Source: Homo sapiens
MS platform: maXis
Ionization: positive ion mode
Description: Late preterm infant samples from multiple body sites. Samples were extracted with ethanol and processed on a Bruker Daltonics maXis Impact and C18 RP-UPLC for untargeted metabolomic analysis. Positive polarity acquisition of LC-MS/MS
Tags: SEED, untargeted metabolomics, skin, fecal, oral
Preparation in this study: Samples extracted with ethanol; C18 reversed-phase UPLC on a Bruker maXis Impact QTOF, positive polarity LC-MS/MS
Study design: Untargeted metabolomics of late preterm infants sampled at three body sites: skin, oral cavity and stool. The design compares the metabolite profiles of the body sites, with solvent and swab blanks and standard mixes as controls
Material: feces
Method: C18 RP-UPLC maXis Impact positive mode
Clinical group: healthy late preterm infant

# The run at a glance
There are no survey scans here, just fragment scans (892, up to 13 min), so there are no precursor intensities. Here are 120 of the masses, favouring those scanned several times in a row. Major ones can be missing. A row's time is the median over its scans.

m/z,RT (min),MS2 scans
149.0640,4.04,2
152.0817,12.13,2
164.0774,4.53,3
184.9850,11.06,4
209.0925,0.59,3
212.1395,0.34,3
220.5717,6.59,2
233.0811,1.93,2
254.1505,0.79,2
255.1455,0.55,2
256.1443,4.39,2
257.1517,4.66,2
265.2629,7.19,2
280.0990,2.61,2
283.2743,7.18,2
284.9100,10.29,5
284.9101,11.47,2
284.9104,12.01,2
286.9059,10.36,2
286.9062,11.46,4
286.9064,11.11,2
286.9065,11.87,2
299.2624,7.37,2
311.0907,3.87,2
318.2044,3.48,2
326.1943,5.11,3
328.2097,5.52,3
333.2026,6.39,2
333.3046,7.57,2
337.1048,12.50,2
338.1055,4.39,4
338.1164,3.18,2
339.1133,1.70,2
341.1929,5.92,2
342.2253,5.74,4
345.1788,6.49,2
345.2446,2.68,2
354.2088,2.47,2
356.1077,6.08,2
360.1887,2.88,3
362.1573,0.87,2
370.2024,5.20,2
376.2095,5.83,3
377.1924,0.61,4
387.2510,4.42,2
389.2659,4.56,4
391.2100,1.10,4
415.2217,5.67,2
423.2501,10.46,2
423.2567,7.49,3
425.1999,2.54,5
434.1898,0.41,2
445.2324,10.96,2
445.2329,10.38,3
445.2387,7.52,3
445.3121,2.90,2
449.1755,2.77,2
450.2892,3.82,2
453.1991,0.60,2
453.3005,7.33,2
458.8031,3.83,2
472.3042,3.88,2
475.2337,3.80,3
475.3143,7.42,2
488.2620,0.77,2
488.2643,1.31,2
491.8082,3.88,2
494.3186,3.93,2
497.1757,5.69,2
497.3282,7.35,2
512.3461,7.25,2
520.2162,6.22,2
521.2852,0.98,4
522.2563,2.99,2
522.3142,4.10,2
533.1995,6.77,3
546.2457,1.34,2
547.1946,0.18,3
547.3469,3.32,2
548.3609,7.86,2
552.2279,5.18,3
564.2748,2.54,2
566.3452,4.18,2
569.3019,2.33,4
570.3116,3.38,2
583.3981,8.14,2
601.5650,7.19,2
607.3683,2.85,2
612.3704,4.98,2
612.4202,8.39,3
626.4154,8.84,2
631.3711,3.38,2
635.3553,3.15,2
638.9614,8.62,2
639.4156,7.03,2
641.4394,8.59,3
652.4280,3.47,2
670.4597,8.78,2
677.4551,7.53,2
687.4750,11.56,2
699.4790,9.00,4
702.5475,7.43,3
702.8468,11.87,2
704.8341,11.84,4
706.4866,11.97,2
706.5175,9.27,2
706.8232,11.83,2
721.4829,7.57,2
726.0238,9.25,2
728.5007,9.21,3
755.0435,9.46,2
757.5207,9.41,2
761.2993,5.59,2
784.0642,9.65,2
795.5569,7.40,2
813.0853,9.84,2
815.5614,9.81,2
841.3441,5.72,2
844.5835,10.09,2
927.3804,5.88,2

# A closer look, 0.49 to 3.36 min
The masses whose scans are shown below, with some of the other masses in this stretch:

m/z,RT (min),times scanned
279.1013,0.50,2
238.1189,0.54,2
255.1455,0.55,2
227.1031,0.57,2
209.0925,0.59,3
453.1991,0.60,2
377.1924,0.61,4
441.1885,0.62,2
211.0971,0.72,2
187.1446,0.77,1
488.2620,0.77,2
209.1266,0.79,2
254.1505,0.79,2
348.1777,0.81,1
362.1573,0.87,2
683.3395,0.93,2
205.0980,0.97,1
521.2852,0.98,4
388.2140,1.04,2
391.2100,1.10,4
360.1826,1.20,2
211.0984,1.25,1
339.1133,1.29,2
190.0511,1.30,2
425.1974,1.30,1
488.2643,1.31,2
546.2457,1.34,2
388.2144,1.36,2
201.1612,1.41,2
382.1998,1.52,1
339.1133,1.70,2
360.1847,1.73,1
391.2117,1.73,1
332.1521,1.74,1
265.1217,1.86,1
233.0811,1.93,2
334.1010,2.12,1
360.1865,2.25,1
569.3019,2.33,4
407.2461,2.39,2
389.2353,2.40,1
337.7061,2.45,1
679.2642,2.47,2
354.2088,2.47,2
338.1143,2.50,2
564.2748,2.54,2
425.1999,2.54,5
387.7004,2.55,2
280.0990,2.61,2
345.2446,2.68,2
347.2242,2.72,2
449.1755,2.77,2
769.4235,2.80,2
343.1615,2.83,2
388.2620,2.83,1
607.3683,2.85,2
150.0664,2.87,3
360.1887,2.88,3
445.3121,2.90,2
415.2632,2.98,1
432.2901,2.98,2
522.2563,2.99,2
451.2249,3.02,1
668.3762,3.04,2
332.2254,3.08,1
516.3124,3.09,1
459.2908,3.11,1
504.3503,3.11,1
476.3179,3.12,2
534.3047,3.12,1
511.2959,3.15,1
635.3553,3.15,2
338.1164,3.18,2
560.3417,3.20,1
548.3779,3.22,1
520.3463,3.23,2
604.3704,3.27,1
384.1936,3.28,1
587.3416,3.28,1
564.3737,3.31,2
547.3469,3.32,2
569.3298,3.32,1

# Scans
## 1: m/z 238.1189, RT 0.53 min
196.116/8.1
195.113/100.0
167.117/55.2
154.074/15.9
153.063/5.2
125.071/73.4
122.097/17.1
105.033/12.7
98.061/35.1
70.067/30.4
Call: Tentative composition C11H16N3O3+.
Assigned peaks:
70.067 = C4H8N+
98.061 = C5H8NO+
105.033 = C7H5O+
122.097 = C8H12N+
125.071 = C6H9N2O+
167.117 = C9H15N2O+ (loss of C2HNO2)
195.113 = C10H15N2O2+ (loss of HNCO)

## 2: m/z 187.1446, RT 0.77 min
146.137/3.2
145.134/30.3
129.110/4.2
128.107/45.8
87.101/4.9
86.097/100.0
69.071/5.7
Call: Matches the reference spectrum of N-(5-acetamidopentyl)acetamide. Formula C9H18N2O2, ion [M+H]+, structure CC(=O)NCCCCCNC(C)=O. Compound class: Organic acids and derivatives / Carboxylic acids and derivatives.
Assigned peaks:
69.071 = C5H9+
86.097 = C5H12N+
128.107 = C7H14NO+ (*CCCCCNC(C)=O)
145.134 = C7H17N2O+ (loss of C2H2O)

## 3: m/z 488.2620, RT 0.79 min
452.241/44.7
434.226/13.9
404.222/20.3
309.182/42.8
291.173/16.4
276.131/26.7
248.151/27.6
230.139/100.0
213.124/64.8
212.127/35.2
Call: C22H38N3O9+; most likely C22H37N3O9 as [M+H]+. No structure assigned.
Structure candidates for C22H37N3O9 [M+H]+, most likely first:
CC(C)CC(NCC(=O)C(O)C(O)C(O)CO)C(=O)N1CCCC1C(=O)N1CCCC1C(=O)O (in silico): 0.10
CCC(C)C(NCC(=O)C(O)C(O)C(O)CO)C(=O)N1CCCC1C(=O)N1CCCC1C(=O)O (in silico): 0.06
not listed: 0.84
Assigned peaks:
213.124 = C10H17N2O3+
230.139 = C11H20NO4+
248.151 = C11H22NO5+
309.182 = C16H25N2O4+
404.222 = C21H30N3O5+
452.241 = C22H34N3O7+ (loss of 2 H2O)

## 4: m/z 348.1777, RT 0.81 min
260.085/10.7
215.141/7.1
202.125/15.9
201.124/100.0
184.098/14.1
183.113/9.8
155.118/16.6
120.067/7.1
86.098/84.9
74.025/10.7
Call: C14H26N3O7+; most likely C14H25N3O7 as [M+H]+. No structure assigned.
Structure candidates for C14H25N3O7 [M+H]+, most likely first:
Asp-Leu-Thr, CC(C)CC(NC(=O)C(N)CC(=O)O)C(=O)NC(C(=O)O)C(C)O: 0.19
Asp-Ile-Thr, CCC(C)C(NC(=O)C(N)CC(=O)O)C(=O)NC(C(=O)O)C(C)O: 0.13
not listed: 0.68
Assigned peaks:
74.025 = C2H4NO2+
86.098 = C5H12N+
120.067 = C4H10NO3+
155.118 = C8H15N2O+
183.113 = C9H15N2O2+
184.098 = C9H14NO3+
201.124 = C9H17N2O3+
215.141 = C10H19N2O3+
260.085 = C9H14N3O6+ (loss of C5H12O)

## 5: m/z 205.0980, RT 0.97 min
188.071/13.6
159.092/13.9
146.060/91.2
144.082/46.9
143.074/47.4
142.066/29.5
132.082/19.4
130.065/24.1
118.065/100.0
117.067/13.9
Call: C11H12N2O2, seen as [M+H]+. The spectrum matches Tryptophan, NC(Cc1c[nH]c2ccccc12)C(=O)O (MSI level 2). Belongs to Organoheterocyclic compounds / Indoles and derivatives.
Assigned peaks:
117.067 = C4H9N2O2+ (loss of C7H4)
118.065 = C8H8N+ (*c1c[nH]c2ccccc12)
130.065 = C9H8N+ indolylmethyl (quinolinium)
132.082 = C9H10N+ (*Cc1c[nH]c2ccccc12)
142.066 = C10H8N+ (loss of CH5NO2)
144.082 = C10H10N+ (loss of CH3NO2)
146.060 = C9H8NO+ (loss of C2H5NO)
159.092 = C10H11N2+ tryptophan immonium
188.071 = C11H10NO2+ (loss of NH3)

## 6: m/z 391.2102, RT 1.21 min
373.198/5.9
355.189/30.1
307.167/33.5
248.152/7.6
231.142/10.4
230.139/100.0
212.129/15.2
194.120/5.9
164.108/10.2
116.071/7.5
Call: C17H31N2O8+; most likely C17H30N2O8 as [M+H]+. No structure assigned. Likely class: Carboxylic acids and derivatives.
Structure candidates for C17H30N2O8 [M+H]+, most likely first:
CC(C)CC(NCC(=O)C(O)C(O)C(O)CO)C(=O)N1CCCC1C(=O)O (in silico): 0.17
CCC(C)C(NCC(=O)C(O)C(O)C(O)CO)C(=O)N1CCCC1C(=O)O (in silico): 0.03
not listed: 0.80
Assigned peaks:
116.071 = C5H10NO2+
164.108 = C10H14NO+
194.120 = C11H16NO2+
212.129 = C11H18NO3+
230.139 = C11H20NO4+
307.167 = C16H23N2O4+
355.189 = C17H27N2O6+ (loss of 2 H2O)
373.198 = C17H29N2O7+ (loss of H2O)

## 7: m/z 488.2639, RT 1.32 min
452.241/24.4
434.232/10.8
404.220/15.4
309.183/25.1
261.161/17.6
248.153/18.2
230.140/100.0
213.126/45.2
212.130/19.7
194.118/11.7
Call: C22H38N3O9+; most likely C22H37N3O9 as [M+H]+. No structure assigned.
Structure candidates for C22H37N3O9 [M+H]+, most likely first:
CC(C)CC(NCC(=O)C(O)C(O)C(O)CO)C(=O)N1CCCC1C(=O)N1CCCC1C(=O)O (in silico): 0.10
CCC(C)C(NCC(=O)C(O)C(O)C(O)CO)C(=O)N1CCCC1C(=O)N1CCCC1C(=O)O (in silico): 0.06
not listed: 0.84
Assigned peaks:
194.118 = C11H16NO2+
212.130 = C11H18NO3+
230.140 = C11H20NO4+
404.220 = C21H30N3O5+
434.232 = C22H32N3O6+ (loss of 3 H2O)
452.241 = C22H34N3O7+ (loss of 2 H2O)

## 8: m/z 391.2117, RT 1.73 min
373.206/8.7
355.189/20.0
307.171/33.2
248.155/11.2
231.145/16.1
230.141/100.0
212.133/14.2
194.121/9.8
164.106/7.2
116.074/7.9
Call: C17H31N2O8+; most likely C17H30N2O8 as [M+H]+. No structure assigned. Likely class: Carboxylic acids and derivatives.
Structure candidates for C17H30N2O8 [M+H]+, most likely first:
CC(C)CC(NCC(=O)C(O)C(O)C(O)CO)C(=O)N1CCCC1C(=O)O (in silico): 0.17
CCC(C)C(NCC(=O)C(O)C(O)C(O)CO)C(=O)N1CCCC1C(=O)O (in silico): 0.03
not listed: 0.80
Assigned peaks:
164.106 = C10H14NO+
230.141 = C11H20NO4+
355.189 = C17H27N2O6+ (loss of 2 H2O)

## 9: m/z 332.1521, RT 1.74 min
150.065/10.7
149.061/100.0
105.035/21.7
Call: Best structure, with high confidence: Diethylene glycol dibenzoate, O=C(OCCOCCOC(=O)c1ccccc1)c1ccccc1 (C18H18O5, [M+NH4]+). Likely class: Benzene and substituted derivatives.
Structure candidates for C18H18O5 [M+NH4]+, most likely first:
Diethylene glycol dibenzoate, O=C(OCCOCCOC(=O)c1ccccc1)c1ccccc1: 0.97
not listed: 0.03
Assigned peaks:
105.035 = C7H5O+ benzoyl
149.061 = C9H9O2+ (*CCOC(=O)c1ccccc1)

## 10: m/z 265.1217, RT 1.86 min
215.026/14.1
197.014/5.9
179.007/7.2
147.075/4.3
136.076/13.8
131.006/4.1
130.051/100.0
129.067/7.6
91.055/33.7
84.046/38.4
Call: Best structure, with high confidence: Phenylacetylglutamine, NC(=O)CCC(NC(=O)Cc1ccccc1)C(=O)O (C13H16N2O4, [M+H]+). Likely class: Carboxylic acids and derivatives.
Structure candidates for C13H16N2O4 [M+H]+, most likely first:
Phenylacetylglutamine, NC(=O)CCC(NC(=O)Cc1ccccc1)C(=O)O: 0.94
not listed: 0.06
Assigned peaks:
84.046 = C4H6NO+
91.055 = C7H7+ benzyl/tropylium
129.067 = C5H9N2O2+
130.051 = C5H8NO3+ (*C(CCC(N)=O)C(=O)O)
136.076 = C8H10NO+ (*NC(=O)Cc1ccccc1)
147.075 = C5H11N2O3+ (*NC(CCC(N)=O)C(=O)O)

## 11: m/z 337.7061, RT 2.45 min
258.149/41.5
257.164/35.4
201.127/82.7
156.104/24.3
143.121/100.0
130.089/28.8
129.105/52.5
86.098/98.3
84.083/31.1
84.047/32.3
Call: Small ions: 86.098 C5H12N+.

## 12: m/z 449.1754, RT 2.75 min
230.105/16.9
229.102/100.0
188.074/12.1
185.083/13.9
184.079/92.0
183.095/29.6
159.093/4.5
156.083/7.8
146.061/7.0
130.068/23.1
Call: Tentative formulas, best first: C22H29N2O6S+, score 0.08.

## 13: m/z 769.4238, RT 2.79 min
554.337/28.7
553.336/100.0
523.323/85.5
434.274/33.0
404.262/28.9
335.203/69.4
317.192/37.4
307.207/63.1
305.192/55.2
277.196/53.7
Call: No annotation.

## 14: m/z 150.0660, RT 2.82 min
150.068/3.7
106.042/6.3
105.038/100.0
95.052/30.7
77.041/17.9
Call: C7H8N3O+; most likely C7H7N3O as [M+H]+. No structure assigned. Some main peaks are unassigned, so the spectrum may be mixed.

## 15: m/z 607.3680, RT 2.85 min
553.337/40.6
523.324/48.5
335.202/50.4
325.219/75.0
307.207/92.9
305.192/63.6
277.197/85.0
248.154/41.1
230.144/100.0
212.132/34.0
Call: Mass differences fit 3 H2O to 553.337. Tentative formulas, best first: C34H57O5P2+, score 0.56. The first would be C34H56O5P2 as [M+H]+. If C34H57O5P2+: peaks explained: 305.192 C22H25O+, 277.197 C21H25+.

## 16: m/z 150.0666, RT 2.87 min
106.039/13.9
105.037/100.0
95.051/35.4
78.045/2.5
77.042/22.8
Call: C7H8N3O+; most likely C7H7N3O as [M+H]+. No structure assigned. Some main peaks are unassigned, so the spectrum may be mixed.

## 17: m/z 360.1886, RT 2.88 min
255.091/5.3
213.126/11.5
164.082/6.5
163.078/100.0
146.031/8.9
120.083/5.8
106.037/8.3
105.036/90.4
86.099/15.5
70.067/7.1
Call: Tentative composition C19H26N3O4+. This ion alone may not settle the call. Some main peaks are unassigned, so the spectrum may be mixed.

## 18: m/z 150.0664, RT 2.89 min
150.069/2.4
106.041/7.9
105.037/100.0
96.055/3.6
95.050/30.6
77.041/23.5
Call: C7H8N3O+; most likely C7H7N3O as [M+H]+. No structure assigned. Some main peaks are unassigned, so the spectrum may be mixed.

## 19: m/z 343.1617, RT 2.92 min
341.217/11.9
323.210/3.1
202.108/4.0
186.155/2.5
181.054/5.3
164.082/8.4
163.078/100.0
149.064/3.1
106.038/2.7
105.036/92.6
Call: Tentative composition C19H23N2O4+. This scan alone may not settle the call. Some main peaks are unassigned, so the spectrum may be mixed.

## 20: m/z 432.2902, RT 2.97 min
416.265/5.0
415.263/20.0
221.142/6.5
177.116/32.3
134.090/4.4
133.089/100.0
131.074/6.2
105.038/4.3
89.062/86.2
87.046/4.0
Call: Tentative composition C24H38N3O4+. This scan alone may not settle the call.
Assigned peaks:
87.046 = C4H7O2+
415.263 = C24H35N2O4+ (loss of NH3)

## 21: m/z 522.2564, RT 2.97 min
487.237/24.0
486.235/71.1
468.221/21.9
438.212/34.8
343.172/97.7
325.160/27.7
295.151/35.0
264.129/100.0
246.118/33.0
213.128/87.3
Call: Mass differences fit 2 H2O to 486.235, 3 H2O to 468.221. Tentative formulas, best first: C27H40NO7S+, score 0.11.

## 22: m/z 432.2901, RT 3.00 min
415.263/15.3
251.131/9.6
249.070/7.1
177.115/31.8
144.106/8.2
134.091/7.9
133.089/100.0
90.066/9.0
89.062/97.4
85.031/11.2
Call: Tentative composition C24H38N3O4+. This scan alone may not settle the call.
Assigned peaks:
251.131 = C14H19O4+
415.263 = C24H35N2O4+ (loss of NH3)

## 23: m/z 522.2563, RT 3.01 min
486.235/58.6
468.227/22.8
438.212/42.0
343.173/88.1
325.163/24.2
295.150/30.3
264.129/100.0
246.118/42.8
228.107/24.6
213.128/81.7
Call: Mass differences fit 2 H2O to 486.235, 3 H2O to 468.227. Tentative formulas, best first: C27H40NO7S+, score 0.13.

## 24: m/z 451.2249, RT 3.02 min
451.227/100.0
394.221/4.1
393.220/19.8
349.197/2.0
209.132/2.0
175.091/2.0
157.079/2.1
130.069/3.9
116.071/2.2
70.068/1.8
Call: Small ions: 116.071 C5H10NO2+.

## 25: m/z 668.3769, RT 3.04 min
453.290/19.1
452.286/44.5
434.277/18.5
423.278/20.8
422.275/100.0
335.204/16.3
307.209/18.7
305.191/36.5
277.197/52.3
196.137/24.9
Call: Tentative formulas, best first: C31H59NO12P+, score 0.59. The first would be C31H58NO12P as [M+H]+. If C31H59NO12P+: fragment formulas: 452.286 C21H42NO9+, 434.277 C21H40NO8+, 422.275 C20H40NO8+, 277.197 C21H25+.

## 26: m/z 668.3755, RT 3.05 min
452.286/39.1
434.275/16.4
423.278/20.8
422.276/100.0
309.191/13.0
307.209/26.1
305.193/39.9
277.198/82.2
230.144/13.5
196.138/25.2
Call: Tentative formulas, best first: C31H59NO12P+, score 0.13.

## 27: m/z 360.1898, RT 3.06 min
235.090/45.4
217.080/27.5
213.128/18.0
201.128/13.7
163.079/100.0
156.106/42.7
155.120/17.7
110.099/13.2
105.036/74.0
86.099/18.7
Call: Tentative composition C19H26N3O4+. This scan alone may not settle the call. Some main peaks are unassigned, so the spectrum may be mixed.

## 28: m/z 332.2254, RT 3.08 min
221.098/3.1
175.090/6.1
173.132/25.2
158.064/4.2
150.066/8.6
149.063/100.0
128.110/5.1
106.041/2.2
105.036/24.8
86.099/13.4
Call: Tentative formulas, best first: C17H34NO3S+, score 0.64. The first would be C17H33NO3S as [M+H]+. If C17H34NO3S+: fragments: 173.132 C13H17+, 158.064 C7H12NOS+, 149.063 C6H13O2S+, 105.036 C4H9OS+.

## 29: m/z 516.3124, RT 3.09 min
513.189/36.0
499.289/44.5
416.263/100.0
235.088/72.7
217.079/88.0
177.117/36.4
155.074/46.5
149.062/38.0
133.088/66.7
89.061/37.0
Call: Mass differences fit NH3 to 499.289. Small ions: 89.061 C4H9O2+. Tentative formulas, best first: C25H46N3O6S+, score 0.17.

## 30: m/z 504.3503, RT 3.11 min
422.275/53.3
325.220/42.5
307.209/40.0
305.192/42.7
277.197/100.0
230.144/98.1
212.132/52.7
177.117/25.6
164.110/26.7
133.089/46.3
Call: Unassigned.

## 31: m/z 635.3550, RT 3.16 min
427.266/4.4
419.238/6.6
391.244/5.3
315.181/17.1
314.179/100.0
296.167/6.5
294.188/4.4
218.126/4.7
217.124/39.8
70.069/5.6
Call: Tentative formulas, best first: C33H51N2O10+, score 0.54. The first would be C33H50N2O10 as [M+H]+. If C33H51N2O10+: fragments: 419.238 C19H35N2O8+, 296.167 C19H22NO2+, 294.188 C20H24NO+, 217.124 C14H17O2+.

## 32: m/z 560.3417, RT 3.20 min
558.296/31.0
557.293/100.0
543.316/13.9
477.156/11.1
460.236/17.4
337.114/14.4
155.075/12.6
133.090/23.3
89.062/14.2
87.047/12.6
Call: Mass differences fit NH3 to 543.316.

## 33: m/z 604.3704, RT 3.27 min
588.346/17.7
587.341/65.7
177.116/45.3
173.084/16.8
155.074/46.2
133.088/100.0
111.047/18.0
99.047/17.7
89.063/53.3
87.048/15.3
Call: Mass differences fit NH3 to 587.341.

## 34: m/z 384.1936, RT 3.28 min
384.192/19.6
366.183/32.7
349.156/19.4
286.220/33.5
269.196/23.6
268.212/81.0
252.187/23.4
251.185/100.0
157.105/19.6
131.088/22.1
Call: Mass differences fit H2O to 366.183, H2O + NH3 to 349.156.

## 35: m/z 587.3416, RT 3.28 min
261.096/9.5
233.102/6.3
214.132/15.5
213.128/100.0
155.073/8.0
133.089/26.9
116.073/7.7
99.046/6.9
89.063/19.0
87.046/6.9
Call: Small ions: 87.046 C4H7O2+.

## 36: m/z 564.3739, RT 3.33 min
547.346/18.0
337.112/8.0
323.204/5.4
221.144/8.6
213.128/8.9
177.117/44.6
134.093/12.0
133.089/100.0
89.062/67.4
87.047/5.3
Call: Tentative composition C28H54NO10+. The call may need more than this one scan.
Assigned peaks:
213.128 = C15H17O+
323.204 = C15H31O7+
337.112 = C13H21O10+
547.346 = C28H51O10+ (loss of NH3)

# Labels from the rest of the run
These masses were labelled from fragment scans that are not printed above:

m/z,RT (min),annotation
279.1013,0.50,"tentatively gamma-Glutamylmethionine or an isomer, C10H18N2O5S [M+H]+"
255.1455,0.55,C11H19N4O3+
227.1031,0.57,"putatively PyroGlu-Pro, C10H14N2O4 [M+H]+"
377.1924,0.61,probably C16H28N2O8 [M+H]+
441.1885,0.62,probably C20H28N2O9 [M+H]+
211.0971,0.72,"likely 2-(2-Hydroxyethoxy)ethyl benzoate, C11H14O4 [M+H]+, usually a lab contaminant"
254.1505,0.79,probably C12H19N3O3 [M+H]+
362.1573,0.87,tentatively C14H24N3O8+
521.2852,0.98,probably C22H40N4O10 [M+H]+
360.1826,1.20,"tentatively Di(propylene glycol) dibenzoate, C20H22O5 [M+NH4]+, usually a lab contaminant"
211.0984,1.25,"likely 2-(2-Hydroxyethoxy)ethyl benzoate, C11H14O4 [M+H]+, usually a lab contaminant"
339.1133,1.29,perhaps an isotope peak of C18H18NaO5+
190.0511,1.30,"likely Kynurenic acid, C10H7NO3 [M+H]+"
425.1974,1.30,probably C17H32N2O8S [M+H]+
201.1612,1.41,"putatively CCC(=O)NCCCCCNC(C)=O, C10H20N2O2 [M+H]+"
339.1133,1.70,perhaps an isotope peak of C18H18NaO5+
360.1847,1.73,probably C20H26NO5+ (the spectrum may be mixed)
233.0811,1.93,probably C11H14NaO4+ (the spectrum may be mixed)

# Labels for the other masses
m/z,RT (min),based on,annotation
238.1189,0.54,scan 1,tentatively C11H16N3O3+
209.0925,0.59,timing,probably [M+H-H2O]+ of the molecule that gives 227.1031 (putatively PyroGlu-Pro)
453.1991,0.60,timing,probably [2M+H]+ of the molecule that gives 227.1031 (putatively PyroGlu-Pro)
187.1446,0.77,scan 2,"putatively N-(5-acetamidopentyl)acetamide, C9H18N2O2 [M+H]+"
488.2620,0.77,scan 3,probably C22H37N3O9 [M+H]+
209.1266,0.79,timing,probably [M+Na]+ of the molecule that gives 187.1446 (putatively N-(5-acetamidopentyl)acetamide)
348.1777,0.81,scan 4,probably C14H25N3O7 [M+H]+
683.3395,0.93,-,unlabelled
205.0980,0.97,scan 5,"putatively Tryptophan, C11H12N2O2 [M+H]+"
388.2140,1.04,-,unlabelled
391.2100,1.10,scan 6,probably C17H30N2O8 [M+H]+
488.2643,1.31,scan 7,probably C22H37N3O9 [M+H]+
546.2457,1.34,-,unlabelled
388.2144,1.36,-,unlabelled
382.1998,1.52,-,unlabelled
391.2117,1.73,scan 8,probably C17H30N2O8 [M+H]+
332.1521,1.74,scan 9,"Diethylene glycol dibenzoate, C18H18O5 [M+NH4]+, usually a lab contaminant"
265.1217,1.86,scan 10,"Phenylacetylglutamine, C13H16N2O4 [M+H]+"
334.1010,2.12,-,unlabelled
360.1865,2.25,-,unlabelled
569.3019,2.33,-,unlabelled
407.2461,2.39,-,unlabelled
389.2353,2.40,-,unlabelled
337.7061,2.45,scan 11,unlabelled
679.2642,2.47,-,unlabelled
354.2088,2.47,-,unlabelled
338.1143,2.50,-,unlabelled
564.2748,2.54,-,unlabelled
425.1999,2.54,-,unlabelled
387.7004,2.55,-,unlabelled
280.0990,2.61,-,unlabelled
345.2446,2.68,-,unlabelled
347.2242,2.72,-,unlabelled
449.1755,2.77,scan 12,unlabelled
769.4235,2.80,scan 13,unlabelled
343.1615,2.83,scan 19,tentatively C19H23N2O4+ (the spectrum may be mixed)
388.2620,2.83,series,"likely a PEG-type polymer or detergent, in a series 44.026 Da apart in neutral mass"
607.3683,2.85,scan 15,unlabelled
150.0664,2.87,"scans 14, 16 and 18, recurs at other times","probably C7H7N3O [M+H]+ (the spectrum may be mixed) (perhaps background, or a peak's tail)"
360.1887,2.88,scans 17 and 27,tentatively C19H26N3O4+ (the spectrum may be mixed)
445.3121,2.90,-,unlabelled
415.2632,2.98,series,"likely a PEG-type polymer or detergent, in a series 44.026 Da apart in neutral mass"
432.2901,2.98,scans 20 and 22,tentatively C24H38N3O4+
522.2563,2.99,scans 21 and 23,unlabelled
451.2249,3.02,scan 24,unlabelled
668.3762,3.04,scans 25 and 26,unlabelled
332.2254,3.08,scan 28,unlabelled
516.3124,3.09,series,"likely a PEG-type polymer or detergent, in a series 44.026 Da apart in neutral mass"
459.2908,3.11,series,"likely a PEG-type polymer or detergent, in a series 44.026 Da apart in neutral mass"
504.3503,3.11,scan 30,unlabelled
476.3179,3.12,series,"likely a PEG-type polymer or detergent, in a series 44.026 Da apart in neutral mass"
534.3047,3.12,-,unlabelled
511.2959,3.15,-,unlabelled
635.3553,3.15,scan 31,unlabelled
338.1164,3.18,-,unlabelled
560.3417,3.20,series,"likely a PEG-type polymer or detergent, in a series 44.026 Da apart in neutral mass"
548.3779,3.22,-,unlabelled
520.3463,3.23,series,"likely a PEG-type polymer or detergent, in a series 44.026 Da apart in neutral mass"
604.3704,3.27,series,"likely a PEG-type polymer or detergent, in a series 44.026 Da apart in neutral mass"
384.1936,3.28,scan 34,unlabelled
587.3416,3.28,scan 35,unlabelled
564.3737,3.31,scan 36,"tentatively C28H54NO10+, in a PEG-type series, so probably a contaminant"
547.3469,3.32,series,"likely a PEG-type polymer or detergent, in a series 44.026 Da apart in neutral mass"
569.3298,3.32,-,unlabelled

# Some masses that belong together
- At 0.57 min, 3 masses probably come from one molecule, putatively PyroGlu-Pro (C10H14N2O4): 227.1031 [M+H]+, 209.0925 [M+H-H2O]+ and 453.1991 [2M+H]+.
- At 0.77 min, 2 masses probably come from one molecule, putatively N-(5-acetamidopentyl)acetamide (C9H18N2O2): 187.1446 [M+H]+ and 209.1266 [M+Na]+.